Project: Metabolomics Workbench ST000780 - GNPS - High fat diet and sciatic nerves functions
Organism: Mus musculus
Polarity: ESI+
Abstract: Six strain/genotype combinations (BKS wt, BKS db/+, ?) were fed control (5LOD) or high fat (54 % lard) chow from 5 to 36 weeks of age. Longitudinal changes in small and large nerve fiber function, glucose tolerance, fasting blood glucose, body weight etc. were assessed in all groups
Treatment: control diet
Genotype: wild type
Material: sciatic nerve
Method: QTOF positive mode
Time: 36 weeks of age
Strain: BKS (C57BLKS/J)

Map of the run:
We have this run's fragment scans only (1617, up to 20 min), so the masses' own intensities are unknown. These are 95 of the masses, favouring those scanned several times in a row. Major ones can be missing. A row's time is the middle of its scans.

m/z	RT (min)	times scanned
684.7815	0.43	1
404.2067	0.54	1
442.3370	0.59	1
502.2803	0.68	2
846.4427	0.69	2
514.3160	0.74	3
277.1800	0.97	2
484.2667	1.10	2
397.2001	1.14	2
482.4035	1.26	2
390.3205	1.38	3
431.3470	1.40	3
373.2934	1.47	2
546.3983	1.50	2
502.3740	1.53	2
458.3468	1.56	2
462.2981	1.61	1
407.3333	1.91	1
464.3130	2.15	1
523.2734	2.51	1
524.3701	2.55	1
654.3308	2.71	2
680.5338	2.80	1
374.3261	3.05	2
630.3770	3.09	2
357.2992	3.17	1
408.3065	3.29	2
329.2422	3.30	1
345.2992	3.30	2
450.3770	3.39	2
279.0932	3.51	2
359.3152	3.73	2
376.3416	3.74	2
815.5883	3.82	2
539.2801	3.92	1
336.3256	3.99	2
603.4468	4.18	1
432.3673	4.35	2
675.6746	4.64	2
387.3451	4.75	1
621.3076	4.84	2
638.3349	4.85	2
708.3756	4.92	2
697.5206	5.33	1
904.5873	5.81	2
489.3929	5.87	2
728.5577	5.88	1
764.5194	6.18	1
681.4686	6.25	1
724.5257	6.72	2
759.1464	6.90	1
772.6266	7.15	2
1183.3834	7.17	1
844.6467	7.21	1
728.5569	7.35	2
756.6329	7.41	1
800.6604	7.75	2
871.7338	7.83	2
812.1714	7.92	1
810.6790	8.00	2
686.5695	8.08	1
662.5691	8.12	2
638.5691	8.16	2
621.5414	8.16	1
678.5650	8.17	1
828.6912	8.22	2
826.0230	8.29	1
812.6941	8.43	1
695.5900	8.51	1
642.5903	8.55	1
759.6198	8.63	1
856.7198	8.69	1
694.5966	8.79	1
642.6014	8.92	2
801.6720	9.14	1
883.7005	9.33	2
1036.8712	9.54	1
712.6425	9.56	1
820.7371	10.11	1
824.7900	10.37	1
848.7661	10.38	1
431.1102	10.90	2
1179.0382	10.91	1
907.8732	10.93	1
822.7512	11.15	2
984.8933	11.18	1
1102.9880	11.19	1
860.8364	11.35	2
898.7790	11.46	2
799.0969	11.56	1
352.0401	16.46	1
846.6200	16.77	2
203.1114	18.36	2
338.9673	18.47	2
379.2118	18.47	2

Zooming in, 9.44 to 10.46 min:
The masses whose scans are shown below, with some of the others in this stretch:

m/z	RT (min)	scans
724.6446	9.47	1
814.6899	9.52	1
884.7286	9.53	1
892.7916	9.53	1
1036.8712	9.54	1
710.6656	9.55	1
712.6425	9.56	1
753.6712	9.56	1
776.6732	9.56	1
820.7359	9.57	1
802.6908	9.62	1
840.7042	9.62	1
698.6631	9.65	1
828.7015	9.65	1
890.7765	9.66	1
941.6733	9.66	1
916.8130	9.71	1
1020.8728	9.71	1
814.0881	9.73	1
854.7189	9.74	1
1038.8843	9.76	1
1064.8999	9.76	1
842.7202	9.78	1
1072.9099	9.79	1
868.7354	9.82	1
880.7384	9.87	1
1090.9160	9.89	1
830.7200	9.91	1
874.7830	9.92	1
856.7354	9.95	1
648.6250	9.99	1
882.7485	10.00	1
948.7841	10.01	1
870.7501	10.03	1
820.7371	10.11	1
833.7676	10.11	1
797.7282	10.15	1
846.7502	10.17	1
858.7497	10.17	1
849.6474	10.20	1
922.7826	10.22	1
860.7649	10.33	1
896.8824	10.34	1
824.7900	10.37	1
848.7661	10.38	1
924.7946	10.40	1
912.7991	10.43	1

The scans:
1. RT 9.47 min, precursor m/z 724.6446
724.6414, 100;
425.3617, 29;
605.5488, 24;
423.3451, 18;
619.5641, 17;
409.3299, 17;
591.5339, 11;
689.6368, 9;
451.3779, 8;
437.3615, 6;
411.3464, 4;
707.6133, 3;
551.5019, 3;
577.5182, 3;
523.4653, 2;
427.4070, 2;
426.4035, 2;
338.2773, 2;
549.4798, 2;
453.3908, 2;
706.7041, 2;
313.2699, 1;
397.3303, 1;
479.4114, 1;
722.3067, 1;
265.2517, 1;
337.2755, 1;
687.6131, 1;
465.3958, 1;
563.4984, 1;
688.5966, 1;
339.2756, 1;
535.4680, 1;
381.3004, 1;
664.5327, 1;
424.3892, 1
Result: Composition C44H86NO6+; not identified further. Confidence 0.96. Class: Glycerolipids.
Fragment ions:
397.3303 = C24H45O4+
409.3299 = C25H45O4+
411.3464 = C25H47O4+
423.3451 = C26H47O4+
425.3617 = C26H49O4+
437.3615 = C27H49O4+
451.3779 = C28H51O4+
479.4114 = C30H55O4+
551.5019 = C35H67O4+ (loss of C9H19NO2)
577.5182 = C37H69O4+ (loss of C7H17NO2)
591.5339 = C38H71O4+ (loss of C6H15NO2)
605.5488 = C39H73O4+ (loss of C5H13NO2)
619.5641 = C40H75O4+ (loss of C4H11NO2)
689.6368 = C44H83NO4+•
724.6414 = C44H86NO6+ (precursor)

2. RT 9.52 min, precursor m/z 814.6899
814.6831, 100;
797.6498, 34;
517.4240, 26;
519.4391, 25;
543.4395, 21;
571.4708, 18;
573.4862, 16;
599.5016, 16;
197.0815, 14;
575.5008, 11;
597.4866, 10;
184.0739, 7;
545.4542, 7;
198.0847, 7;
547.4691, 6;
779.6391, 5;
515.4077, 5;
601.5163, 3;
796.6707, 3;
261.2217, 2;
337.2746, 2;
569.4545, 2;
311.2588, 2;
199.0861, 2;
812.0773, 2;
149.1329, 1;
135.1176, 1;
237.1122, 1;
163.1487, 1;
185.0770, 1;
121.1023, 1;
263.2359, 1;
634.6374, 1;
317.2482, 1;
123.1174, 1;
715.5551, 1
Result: The ion is best explained as C51H92NO6+.
Fragment ions:
197.0815 = C10H13O4+
261.2217 = C18H29O+
311.2588 = C19H35O3+
337.2746 = C21H37O3+
515.4077 = C33H55O4+
517.4240 = C33H57O4+
519.4391 = C33H59O4+
543.4395 = C35H59O4+
545.4542 = C35H61O4+
547.4691 = C35H63O4+
569.4545 = C37H61O4+
571.4708 = C37H63O4+
573.4862 = C37H65O4+
575.5008 = C37H67O4+
597.4866 = C39H65O4+
599.5016 = C39H67O4+
601.5163 = C39H69O4+

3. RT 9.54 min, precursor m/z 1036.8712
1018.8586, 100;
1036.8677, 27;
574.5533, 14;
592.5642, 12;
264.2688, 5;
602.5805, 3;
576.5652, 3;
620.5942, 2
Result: Ion C62H118NO10+, likely [M+H]+ of C62H117NO10; structure open. Confidence 0.98.
Fragment ions:
264.2688 = C18H34N+
574.5533 = C38H72NO2+
592.5642 = C38H74NO3+
1018.8586 = C62H116NO9+ (loss of H2O)
1036.8677 = C62H118NO10+ (precursor)

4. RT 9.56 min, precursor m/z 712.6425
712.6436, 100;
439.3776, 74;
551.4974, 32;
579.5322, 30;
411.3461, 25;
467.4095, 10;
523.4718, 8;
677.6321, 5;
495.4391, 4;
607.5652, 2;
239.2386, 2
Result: triacylglycerol; TG 40:0; C43H82O6; [M+NH4]+. Only the total of carbons and double bonds is known.
Fragment ions:
411.3461 = C25H47O4+
439.3776 = C27H51O4+
467.4095 = C29H55O4+
495.4391 = C31H59O4+
523.4718 = C33H63O4+ (loss of C10H23NO2)
579.5322 = C37H71O4+ (loss of C6H15NO2)
712.6436 = C43H86NO6+ (precursor)

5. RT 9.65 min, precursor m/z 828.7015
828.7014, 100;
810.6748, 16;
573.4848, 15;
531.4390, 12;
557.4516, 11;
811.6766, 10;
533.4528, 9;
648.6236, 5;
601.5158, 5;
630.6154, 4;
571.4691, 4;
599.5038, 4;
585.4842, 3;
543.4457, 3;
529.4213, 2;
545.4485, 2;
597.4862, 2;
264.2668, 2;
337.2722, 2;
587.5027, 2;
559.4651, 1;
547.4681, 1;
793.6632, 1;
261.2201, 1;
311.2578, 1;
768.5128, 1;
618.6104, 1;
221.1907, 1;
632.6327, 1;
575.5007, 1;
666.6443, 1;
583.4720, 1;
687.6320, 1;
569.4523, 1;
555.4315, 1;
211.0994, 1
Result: Level 4: C52H94NO6+.
Fragment ions:
221.1907 = C15H25O+
261.2201 = C18H29O+
311.2578 = C19H35O3+
337.2722 = C21H37O3+
531.4390 = C34H59O4+
543.4457 = C35H59O4+
545.4485 = C34H59NO4+•
571.4691 = C37H63O4+
573.4848 = C37H65O4+
575.5007 = C37H67O4+
583.4720 = C38H63O4+
585.4842 = C38H65O4+
587.5027 = C38H67O4+
597.4862 = C39H65O4+
599.5038 = C39H67O4+
601.5158 = C39H69O4+
630.6154 = C42H80NO2+ (loss of C10H14O4)
632.6327 = C42H82NO2+ (loss of C10H12O4)
648.6236 = C46H80O+•
666.6443 = C42H84NO4+ (loss of C10H10O2)
687.6320 = C45H83O4+ (loss of C7H11NO2)
810.6748 = C52H90O6+•
811.6766 = C52H91O6+ (loss of NH3)
828.7014 = C52H94NO6+ (precursor)

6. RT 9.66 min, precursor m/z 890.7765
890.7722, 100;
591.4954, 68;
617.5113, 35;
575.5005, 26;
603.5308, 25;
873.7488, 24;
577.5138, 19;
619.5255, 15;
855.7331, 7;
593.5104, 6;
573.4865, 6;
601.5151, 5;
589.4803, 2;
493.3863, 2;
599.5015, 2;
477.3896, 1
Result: Precursor ion composition C55H104NO7+; no structure assigned.
Fragment ions:
573.4865 = C37H65O4+
575.5005 = C37H67O4+
591.4954 = C37H67O5+
593.5104 = C37H69O5+
617.5113 = C39H69O5+
890.7722 = C55H104NO7+ (precursor)

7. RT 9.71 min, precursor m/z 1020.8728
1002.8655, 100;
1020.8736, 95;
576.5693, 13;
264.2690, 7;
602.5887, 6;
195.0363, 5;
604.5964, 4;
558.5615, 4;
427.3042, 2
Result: Ion C62H118NO9+, likely [M+H]+ of C62H117NO9; structure open. Confidence 0.96.
Possible structures for C62H117NO9 [M+H]+ (probability):
CCCCCCC=CCCCCCCCCCC(=O)OC1C(OCC(NC(=O)CCCCCCCCCCCCCCCCCCC)C(O)C=CCCCCCCCCCCCCC)OC(CO)C(O)C1O (in silico): 0.09
CCCCCCCCC=CCCCCCCCC(=O)OCC1OC(OCC(NC(=O)CCCCCCCCCCCCCCCCCCC)C(O)C=CCCCCCCCCCCCCC)C(O)C(O)C1O (in silico): 0.05
not listed: 0.86
Fragment ions:
264.2690 = C18H34N+
576.5693 = C38H74NO2+
602.5887 = C40H76NO2+
1002.8655 = C62H116NO8+ (loss of H2O)
1020.8736 = C62H118NO9+ (precursor)

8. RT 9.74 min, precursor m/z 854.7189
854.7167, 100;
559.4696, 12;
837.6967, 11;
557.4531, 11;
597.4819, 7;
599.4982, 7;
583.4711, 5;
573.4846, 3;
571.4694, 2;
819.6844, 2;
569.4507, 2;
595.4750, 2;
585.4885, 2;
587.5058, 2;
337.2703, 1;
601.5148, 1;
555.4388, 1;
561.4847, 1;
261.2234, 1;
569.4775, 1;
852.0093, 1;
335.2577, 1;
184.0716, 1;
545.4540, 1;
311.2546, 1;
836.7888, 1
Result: [M+NH4]+ of TG 51:6, C54H92O6 (rule-based lipid annotation).
Fragment ions:
261.2234 = C18H29O+
335.2577 = C21H35O3+
545.4540 = C35H61O4+
555.4388 = C36H59O4+
557.4531 = C36H61O4+
559.4696 = C36H63O4+
561.4847 = C36H65O4+
569.4775 = C34H65O6+
571.4694 = C37H63O4+
573.4846 = C37H65O4+
583.4711 = C38H63O4+
585.4885 = C38H65O4+
587.5058 = C38H67O4+
595.4750 = C39H63O4+
819.6844 = C54H91O5+ (loss of H2O + NH3)
837.6967 = C54H93O6+ (loss of NH3)
854.7167 = C54H96NO6+ (precursor)

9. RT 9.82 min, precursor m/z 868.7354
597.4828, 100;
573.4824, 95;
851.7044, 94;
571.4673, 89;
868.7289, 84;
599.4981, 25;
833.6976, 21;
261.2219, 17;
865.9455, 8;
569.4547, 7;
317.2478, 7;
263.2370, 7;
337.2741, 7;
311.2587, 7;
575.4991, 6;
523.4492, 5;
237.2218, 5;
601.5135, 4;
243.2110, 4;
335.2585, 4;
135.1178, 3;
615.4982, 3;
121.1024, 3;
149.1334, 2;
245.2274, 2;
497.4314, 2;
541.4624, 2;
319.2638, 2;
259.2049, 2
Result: Level 4: C55H98NO6+.
Fragment ions:
237.2218 = C16H29O+
261.2219 = C18H29O+
263.2370 = C18H31O+
311.2587 = C19H35O3+
317.2478 = C21H33O2+
337.2741 = C21H37O3+
523.4492 = C36H59O2+
569.4547 = C37H61O4+
833.6976 = C55H93O5+ (loss of H2O + NH3)

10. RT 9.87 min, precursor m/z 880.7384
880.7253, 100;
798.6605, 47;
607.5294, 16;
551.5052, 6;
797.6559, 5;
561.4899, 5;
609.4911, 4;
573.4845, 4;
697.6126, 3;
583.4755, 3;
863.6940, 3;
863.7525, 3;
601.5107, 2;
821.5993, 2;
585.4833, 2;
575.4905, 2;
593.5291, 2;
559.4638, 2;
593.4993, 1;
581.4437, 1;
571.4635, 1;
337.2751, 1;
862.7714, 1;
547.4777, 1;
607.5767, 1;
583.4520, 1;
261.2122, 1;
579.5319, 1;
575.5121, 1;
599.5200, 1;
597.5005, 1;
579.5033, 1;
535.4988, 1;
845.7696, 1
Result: Tentative composition C56H98NO6+. Confidence 0.76. Class: Glycerolipids.
Fragment ions:
551.5052 = C35H67O4+
561.4899 = C36H65O4+
573.4845 = C37H65O4+
583.4755 = C38H63O4+
593.5291 = C41H69O2+
607.5294 = C38H71O5+
609.4911 = C40H65O4+
697.6126 = C46H81O4+ (loss of C10H17NO2)
797.6559 = C50H87NO6+•
798.6605 = C50H88NO6+ (loss of C6H10)

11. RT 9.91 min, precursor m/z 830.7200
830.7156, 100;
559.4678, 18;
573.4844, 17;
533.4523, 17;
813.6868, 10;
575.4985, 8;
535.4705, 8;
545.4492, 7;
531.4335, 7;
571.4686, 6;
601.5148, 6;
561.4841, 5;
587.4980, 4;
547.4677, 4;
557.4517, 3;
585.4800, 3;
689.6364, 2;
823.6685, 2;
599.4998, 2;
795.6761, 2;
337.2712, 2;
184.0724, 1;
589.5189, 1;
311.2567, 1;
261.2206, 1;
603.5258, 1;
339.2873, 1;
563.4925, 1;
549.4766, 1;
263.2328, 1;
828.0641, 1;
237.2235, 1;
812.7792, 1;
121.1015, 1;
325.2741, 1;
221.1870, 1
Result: The ion is best explained as C52H96NO6+.
Fragment ions:
261.2206 = C18H29O+
311.2567 = C19H35O3+
535.4705 = C34H63O4+
573.4844 = C37H65O4+
585.4800 = C37H63NO4+•
589.5189 = C38H69O4+
599.4998 = C39H67O4+
689.6364 = C44H83NO4+•
830.7156 = C52H96NO6+ (precursor)

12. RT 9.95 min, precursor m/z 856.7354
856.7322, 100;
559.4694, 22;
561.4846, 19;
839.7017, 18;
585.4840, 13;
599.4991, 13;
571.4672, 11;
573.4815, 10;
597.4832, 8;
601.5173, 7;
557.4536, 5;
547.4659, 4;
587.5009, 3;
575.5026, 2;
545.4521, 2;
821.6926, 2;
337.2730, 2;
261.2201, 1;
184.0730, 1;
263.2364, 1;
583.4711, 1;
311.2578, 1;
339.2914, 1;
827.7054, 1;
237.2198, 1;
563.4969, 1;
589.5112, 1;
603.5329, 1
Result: The ion is best explained as C54H98NO6+.
Fragment ions:
261.2201 = C18H29O+
263.2364 = C18H31O+
311.2578 = C19H35O3+
337.2730 = C21H37O3+
339.2914 = C21H39O3+
557.4536 = C36H61O4+
559.4694 = C36H63O4+
561.4846 = C36H65O4+
575.5026 = C37H67O4+
583.4711 = C38H63O4+
587.5009 = C38H67O4+
601.5173 = C39H69O4+
856.7322 = C54H98NO6+ (precursor)

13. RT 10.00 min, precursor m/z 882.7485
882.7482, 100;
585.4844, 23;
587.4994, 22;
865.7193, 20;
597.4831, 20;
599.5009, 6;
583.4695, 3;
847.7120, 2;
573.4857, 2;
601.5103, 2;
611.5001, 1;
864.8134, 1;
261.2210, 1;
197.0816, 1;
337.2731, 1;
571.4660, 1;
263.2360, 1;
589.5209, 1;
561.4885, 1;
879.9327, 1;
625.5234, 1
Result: The ion is best explained as C56H100NO6+.
Fragment ions:
197.0816 = C10H13O4+
261.2210 = C18H29O+
337.2731 = C21H37O3+
573.4857 = C37H65O4+
583.4695 = C38H63O4+
585.4844 = C38H65O4+
599.5009 = C39H67O4+
611.5001 = C40H67O4+
882.7482 = C56H100NO6+ (precursor)

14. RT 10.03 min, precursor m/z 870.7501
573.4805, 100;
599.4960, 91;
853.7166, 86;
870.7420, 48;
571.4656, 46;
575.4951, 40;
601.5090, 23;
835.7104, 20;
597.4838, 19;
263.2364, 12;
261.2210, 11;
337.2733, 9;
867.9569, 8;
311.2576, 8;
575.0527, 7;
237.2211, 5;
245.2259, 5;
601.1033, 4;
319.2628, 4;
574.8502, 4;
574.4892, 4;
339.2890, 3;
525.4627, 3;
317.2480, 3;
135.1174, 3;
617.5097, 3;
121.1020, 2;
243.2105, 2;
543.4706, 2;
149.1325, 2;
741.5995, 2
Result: Composition C55H100NO6+; not identified further. Confidence 1.00. Class: Glycerolipids.
Fragment ions:
237.2211 = C16H29O+
245.2259 = C18H29+
261.2210 = C18H29O+
263.2364 = C18H31O+
311.2576 = C19H35O3+
319.2628 = C21H35O2+
337.2733 = C21H37O3+
573.4805 = C36H63NO4+•
575.4951 = C36H65NO4+•
599.4960 = C38H65NO4+•
601.5090 = C38H67NO4+•

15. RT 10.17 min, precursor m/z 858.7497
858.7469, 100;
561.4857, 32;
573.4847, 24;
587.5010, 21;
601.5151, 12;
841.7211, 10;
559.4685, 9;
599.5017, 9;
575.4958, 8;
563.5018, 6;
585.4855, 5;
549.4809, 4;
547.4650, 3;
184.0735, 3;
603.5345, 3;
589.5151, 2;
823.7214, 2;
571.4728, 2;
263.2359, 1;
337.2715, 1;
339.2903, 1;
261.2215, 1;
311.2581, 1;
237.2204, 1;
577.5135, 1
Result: Formula only (level 4): ion C54H100NO6+; adduct uncertain.
Fragment ions:
561.4857 = C36H65O4+
563.5018 = C36H67O4+
571.4728 = C37H63O4+
573.4847 = C37H65O4+
575.4958 = C36H65NO4+•
585.4855 = C38H65O4+
587.5010 = C38H67O4+
599.5017 = C39H67O4+
603.5345 = C39H71O4+
823.7214 = C54H95O5+ (loss of H2O + NH3)
858.7469 = C54H100NO6+ (precursor)

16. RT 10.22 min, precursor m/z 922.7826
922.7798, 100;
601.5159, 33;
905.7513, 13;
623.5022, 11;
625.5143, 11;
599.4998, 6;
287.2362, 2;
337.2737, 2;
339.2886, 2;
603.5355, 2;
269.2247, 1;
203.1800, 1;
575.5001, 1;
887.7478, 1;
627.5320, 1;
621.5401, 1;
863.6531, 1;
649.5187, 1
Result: Composition C59H104NO6+; not identified further. Confidence 1.00. Class: Glycerolipids.
Fragment ions:
287.2362 = C20H31O+
337.2737 = C21H37O3+
339.2886 = C21H39O3+
599.4998 = C39H67O4+
601.5159 = C39H69O4+
603.5355 = C39H71O4+
623.5022 = C41H67O4+
922.7798 = C59H104NO6+ (precursor)

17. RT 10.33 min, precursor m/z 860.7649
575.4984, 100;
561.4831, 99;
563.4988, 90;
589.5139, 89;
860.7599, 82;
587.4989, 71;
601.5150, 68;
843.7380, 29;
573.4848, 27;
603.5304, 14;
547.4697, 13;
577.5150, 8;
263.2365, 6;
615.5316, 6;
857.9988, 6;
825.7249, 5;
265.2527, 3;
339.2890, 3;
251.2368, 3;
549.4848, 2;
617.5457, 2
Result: Formula only (level 4): ion C54H102NO6+; adduct uncertain.
Fragment ions:
263.2365 = C18H31O+
547.4697 = C35H63O4+
573.4848 = C37H65O4+
615.5316 = C40H71O4+

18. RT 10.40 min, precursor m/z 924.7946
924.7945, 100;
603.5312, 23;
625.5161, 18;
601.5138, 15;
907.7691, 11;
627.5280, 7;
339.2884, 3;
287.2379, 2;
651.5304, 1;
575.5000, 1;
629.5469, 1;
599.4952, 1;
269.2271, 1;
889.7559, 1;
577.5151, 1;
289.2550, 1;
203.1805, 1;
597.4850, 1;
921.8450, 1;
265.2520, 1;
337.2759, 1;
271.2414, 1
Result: Precursor ion composition C59H106NO6+; no structure assigned.
Fragment ions:
269.2271 = C20H29+
287.2379 = C20H31O+
339.2884 = C21H39O3+
575.5000 = C37H67O4+
603.5312 = C39H71O4+
625.5161 = C41H69O4+
627.5280 = C40H69NO4+•
629.5469 = C41H73O4+
924.7945 = C59H106NO6+ (precursor)

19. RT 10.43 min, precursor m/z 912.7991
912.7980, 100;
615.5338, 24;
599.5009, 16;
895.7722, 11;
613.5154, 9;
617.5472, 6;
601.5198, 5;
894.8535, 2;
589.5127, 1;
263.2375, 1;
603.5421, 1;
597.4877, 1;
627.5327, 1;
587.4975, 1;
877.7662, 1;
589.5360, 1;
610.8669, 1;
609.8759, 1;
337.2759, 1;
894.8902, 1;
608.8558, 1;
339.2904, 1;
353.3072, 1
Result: triacylglycerol; TG 55:5; C58H102O6; [M+NH4]+. Sum composition; the individual chains are not resolved.
Fragment ions:
599.5009 = C39H67O4+
601.5198 = C39H69O4+
613.5154 = C40H69O4+
615.5338 = C40H71O4+
617.5472 = C40H73O4+
895.7722 = C58H103O6+ (loss of NH3)
912.7980 = C58H106NO6+ (precursor)

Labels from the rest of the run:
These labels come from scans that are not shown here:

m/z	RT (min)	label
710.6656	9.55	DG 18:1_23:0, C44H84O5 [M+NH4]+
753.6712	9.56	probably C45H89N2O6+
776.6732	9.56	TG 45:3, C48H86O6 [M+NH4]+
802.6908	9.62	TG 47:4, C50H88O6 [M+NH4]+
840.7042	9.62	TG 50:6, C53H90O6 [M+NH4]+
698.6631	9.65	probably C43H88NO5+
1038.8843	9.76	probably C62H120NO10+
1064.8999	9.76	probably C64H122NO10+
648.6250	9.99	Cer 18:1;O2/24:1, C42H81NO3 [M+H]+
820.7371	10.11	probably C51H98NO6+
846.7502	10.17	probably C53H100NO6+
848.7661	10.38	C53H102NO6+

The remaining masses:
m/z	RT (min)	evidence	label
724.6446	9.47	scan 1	C44H86NO6+
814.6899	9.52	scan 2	C51H92NO6+
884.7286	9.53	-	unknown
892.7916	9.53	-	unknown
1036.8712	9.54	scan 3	probably C62H117NO10 [M+H]+
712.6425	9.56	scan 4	TG 40:0, C43H82O6 [M+NH4]+
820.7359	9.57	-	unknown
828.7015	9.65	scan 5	C52H94NO6+
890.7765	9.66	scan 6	C55H104NO7+
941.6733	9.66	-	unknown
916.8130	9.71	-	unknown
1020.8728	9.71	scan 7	probably C62H117NO9 [M+H]+
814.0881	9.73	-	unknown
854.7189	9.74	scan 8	TG 51:6, C54H92O6 [M+NH4]+
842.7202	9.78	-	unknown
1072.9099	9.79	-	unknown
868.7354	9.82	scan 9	C55H98NO6+
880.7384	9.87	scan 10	tentatively C56H98NO6+
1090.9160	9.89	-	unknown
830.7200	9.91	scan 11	C52H96NO6+
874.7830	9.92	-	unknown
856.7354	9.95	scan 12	C54H98NO6+
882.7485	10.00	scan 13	C56H100NO6+
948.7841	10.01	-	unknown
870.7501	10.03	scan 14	C55H100NO6+
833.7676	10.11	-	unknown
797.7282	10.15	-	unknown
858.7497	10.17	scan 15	C54H100NO6+
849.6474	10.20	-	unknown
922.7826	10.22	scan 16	C59H104NO6+
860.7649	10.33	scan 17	C54H102NO6+
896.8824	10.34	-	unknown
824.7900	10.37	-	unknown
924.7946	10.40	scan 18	C59H106NO6+
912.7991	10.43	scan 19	TG 55:5, C58H102O6 [M+NH4]+